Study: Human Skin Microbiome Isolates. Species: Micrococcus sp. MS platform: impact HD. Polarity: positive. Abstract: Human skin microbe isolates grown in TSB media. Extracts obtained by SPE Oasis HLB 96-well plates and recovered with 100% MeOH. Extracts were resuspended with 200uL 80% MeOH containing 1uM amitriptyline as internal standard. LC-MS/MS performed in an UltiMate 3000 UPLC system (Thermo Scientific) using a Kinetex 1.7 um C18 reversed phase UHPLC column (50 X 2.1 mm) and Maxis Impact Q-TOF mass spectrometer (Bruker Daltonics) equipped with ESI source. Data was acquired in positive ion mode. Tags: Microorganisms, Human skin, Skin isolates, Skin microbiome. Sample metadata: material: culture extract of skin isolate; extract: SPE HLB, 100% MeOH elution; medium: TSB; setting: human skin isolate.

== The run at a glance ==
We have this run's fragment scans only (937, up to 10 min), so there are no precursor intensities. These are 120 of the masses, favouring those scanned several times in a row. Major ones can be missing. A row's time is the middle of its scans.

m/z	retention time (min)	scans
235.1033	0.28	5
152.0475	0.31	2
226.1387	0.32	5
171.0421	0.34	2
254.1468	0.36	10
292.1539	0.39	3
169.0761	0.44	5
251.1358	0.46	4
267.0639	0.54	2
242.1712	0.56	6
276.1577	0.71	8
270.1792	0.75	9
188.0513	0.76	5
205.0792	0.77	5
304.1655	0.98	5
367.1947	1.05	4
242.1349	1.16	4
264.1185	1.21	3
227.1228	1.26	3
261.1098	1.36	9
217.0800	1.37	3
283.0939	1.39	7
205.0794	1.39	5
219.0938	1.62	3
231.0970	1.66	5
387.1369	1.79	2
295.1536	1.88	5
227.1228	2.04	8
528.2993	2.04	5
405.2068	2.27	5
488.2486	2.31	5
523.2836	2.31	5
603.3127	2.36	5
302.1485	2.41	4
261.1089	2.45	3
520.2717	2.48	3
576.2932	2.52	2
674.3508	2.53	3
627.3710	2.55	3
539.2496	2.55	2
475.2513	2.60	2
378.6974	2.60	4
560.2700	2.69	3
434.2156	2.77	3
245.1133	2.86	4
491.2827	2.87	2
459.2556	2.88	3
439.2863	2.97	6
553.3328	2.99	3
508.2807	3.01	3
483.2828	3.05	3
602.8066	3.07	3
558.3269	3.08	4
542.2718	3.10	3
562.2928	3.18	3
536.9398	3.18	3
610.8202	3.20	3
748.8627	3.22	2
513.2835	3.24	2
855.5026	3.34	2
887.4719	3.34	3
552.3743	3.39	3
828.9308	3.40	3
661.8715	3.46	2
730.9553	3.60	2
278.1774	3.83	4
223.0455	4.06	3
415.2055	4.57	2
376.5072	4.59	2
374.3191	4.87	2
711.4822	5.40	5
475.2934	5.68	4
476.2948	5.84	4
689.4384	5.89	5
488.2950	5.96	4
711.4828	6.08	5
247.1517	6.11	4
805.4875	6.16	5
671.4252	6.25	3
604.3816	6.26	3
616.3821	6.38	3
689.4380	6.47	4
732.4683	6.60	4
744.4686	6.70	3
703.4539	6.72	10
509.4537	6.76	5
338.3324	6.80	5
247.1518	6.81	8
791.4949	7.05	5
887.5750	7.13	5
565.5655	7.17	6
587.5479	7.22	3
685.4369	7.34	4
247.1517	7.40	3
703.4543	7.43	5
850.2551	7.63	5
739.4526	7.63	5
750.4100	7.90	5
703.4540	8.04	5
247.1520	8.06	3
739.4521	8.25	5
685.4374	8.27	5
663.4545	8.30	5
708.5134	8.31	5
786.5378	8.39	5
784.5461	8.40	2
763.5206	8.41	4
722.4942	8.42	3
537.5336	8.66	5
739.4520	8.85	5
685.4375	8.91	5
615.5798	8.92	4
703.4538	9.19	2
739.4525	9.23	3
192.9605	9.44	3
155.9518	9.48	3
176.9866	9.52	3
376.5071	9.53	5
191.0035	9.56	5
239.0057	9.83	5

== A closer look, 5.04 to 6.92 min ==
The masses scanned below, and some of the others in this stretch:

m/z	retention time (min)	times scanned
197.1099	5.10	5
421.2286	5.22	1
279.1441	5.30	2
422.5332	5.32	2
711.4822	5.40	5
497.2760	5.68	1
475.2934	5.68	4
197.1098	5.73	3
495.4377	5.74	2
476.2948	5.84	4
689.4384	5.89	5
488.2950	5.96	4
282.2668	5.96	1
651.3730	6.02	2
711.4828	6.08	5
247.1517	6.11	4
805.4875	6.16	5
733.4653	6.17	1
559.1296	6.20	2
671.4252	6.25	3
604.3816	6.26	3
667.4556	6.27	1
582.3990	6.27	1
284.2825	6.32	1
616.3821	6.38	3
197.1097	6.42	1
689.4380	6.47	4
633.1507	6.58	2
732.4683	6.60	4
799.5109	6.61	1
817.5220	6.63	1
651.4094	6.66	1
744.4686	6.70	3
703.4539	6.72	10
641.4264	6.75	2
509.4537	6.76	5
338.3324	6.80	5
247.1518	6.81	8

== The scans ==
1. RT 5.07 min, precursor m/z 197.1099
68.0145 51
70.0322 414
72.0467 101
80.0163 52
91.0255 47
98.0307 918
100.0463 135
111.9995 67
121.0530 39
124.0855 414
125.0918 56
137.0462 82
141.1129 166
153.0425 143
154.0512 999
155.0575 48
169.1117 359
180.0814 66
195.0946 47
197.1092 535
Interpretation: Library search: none. Formula: undetermined.

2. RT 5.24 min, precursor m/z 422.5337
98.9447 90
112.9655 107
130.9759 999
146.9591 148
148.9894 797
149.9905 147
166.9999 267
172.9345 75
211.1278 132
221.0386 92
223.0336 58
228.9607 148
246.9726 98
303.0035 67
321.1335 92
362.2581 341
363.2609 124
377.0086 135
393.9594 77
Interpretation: Likely inorganic or metal-containing ion. A better scan would help confirm this. Confidence 0.78.

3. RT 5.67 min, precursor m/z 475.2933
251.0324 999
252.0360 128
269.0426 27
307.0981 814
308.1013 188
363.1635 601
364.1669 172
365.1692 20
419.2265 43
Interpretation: Best ion formula, uncertain: C26H35N8O+. Another ion of the same compound would help confirm this. Some main peaks are unassigned, so the spectrum may be mixed.

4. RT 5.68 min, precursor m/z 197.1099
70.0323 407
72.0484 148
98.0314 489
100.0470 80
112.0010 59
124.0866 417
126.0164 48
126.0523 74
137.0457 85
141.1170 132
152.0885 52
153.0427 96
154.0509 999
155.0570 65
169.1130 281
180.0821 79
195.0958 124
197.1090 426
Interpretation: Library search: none. Formula: undetermined.

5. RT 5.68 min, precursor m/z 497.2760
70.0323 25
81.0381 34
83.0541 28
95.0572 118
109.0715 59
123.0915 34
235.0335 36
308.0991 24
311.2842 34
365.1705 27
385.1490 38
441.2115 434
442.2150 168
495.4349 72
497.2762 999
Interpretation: Best ion formula, uncertain: C26H34N8NaO+. A better scan would help confirm this. Confidence 0.78.
Peak assignments: 497.2762 precursor; 441.2115 C22H26N8NaO+ (loss of C4H8); 385.1490 C18H18N8NaO+; 123.0915 C7H11N2+; 95.0572 C3H8N2Na+

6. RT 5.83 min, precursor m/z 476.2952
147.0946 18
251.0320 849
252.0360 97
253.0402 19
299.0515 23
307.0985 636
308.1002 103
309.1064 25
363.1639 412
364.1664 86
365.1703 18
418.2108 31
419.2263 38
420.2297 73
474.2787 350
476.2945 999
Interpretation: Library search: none. Ranked ion formulas (unconfirmed): C26H42N3O3S+, score 0.08.

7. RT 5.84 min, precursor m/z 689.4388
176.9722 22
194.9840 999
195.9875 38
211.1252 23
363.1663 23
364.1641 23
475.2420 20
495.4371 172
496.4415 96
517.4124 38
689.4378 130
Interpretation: Best ion formula, uncertain: C34H67NaO10P+.
Peak assignments: 689.4378 precursor; 495.4371 C29H60NaO4+

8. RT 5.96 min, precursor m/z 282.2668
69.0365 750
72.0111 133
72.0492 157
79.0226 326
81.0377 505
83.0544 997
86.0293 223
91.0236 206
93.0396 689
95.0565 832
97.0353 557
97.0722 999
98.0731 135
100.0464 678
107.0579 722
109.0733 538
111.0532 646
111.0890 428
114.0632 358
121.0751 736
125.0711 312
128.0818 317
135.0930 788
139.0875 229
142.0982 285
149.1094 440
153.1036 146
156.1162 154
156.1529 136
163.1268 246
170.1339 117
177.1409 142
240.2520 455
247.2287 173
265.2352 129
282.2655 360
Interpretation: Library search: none. Formula: undetermined. Losses from the precursor: H2O + NH3 to 247.2287.

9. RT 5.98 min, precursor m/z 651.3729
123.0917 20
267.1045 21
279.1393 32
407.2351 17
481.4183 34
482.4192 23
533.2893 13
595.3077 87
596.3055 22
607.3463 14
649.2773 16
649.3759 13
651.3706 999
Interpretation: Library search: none. Formula: undetermined. Losses from the precursor: C4H8 to 595.3077. By mass alone: 123.0917 C7H11N2+.

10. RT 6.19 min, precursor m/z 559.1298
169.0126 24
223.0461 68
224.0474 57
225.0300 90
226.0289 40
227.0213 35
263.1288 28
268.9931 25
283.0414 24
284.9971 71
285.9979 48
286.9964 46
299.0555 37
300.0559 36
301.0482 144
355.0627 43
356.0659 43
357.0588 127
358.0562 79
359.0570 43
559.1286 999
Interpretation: Best ion formula, uncertain: C26H25ClN6NaO3S+. A better scan would help confirm this. Confidence 0.69.
Candidates for C26H25ClN6O3S [M+Na]+, with the chance of each: N#CCCN(C1CCCC1)S(=O)(=O)c1ccc(Nc2ncc3c(n2)-c2ccc(Cl)cc2NC(=O)C3)cc1, p=8%; [C-]#[N+]CCN(C1CCCC1)S(=O)(=O)c1ccc(Nc2ncc3c(n2)-c2ccc(Cl)cc2NC(=O)C3)cc1, p=3%; other, p=89%
Peak assignments: 559.1286 precursor; 357.0588 C22H13O3S+; 285.9979 C9H4ClN6NaO2+•; 223.0461 C6H9ClN6Na+

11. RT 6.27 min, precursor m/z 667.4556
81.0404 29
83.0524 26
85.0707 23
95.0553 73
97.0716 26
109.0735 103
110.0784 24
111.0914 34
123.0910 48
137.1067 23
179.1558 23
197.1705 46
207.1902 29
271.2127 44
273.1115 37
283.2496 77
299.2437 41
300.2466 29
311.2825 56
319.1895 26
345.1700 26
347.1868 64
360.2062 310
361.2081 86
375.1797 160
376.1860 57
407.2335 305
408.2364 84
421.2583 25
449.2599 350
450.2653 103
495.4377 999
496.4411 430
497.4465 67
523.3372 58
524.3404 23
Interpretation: The ion is C34H68O10P+. A better scan would help confirm this.

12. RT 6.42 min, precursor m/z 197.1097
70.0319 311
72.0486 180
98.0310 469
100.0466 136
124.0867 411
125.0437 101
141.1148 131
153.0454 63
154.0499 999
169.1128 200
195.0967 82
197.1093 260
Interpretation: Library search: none. Formula: undetermined.

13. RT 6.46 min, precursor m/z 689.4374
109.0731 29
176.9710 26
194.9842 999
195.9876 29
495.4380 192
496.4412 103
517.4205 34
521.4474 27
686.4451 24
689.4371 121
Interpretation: Best ion formula, uncertain: C34H67NaO10P+.
Peak assignments: 689.4371 precursor; 495.4380 C29H60NaO4+

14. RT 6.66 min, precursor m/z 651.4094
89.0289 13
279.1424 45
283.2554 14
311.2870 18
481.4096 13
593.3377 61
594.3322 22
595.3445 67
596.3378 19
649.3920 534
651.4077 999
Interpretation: Best ion formula, uncertain: C34H60NaO10+. A better scan would help confirm this.

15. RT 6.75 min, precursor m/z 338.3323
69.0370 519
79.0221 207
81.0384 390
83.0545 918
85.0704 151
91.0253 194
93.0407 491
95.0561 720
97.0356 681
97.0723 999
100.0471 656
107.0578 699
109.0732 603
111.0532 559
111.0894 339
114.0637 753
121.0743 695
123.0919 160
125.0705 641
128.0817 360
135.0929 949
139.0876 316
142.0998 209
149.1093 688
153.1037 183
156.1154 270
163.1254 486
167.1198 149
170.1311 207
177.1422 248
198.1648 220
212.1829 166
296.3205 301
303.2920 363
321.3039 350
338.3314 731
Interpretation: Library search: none. Formula: undetermined. Losses from the precursor: C2H2O to 296.3205. By mass alone: 128.0817 C5H10N3O+, 125.0705 C6H9N2O+, 123.0919 C7H11N2+.

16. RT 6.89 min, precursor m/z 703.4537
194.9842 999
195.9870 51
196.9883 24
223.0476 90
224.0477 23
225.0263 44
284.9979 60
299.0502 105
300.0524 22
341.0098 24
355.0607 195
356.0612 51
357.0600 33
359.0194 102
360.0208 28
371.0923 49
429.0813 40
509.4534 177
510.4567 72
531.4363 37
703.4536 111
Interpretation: Best ion formula, uncertain: C35H69NaO10P+.
Peak assignments: 703.4536 precursor; 509.4534 C30H62NaO4+; 299.0502 C7H17NaO9P+; 284.9979 C5H11NaO10P+

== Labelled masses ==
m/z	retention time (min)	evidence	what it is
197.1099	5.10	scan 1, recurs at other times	unassigned (perhaps background, or a peak's tail)
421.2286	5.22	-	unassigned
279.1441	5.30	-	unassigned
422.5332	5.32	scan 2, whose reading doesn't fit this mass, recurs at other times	unassigned (perhaps background, or a peak's tail)
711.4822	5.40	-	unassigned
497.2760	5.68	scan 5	tentatively C26H34N8NaO+
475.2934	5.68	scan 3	tentatively C26H35N8O+ (the spectrum may be mixed)
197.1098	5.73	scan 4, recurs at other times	unassigned (perhaps background, or a peak's tail)
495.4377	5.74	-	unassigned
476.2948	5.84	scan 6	unassigned
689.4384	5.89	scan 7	tentatively C34H67NaO10P+
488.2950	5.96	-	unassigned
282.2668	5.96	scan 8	unassigned
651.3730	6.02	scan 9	unassigned
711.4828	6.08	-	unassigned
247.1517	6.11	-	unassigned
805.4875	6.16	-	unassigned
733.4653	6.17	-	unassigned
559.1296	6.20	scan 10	tentatively C26H25ClN6NaO3S+
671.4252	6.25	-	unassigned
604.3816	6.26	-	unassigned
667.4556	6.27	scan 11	probably C34H68O10P+
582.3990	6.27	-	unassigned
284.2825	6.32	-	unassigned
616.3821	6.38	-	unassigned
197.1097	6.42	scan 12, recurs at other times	unassigned (perhaps background, or a peak's tail)
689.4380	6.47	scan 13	tentatively C34H67NaO10P+
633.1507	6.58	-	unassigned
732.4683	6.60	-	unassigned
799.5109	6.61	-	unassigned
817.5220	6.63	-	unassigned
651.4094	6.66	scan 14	tentatively C34H60NaO10+
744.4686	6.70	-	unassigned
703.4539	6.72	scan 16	tentatively C35H69NaO10P+
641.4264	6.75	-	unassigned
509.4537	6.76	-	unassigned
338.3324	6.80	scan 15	unassigned
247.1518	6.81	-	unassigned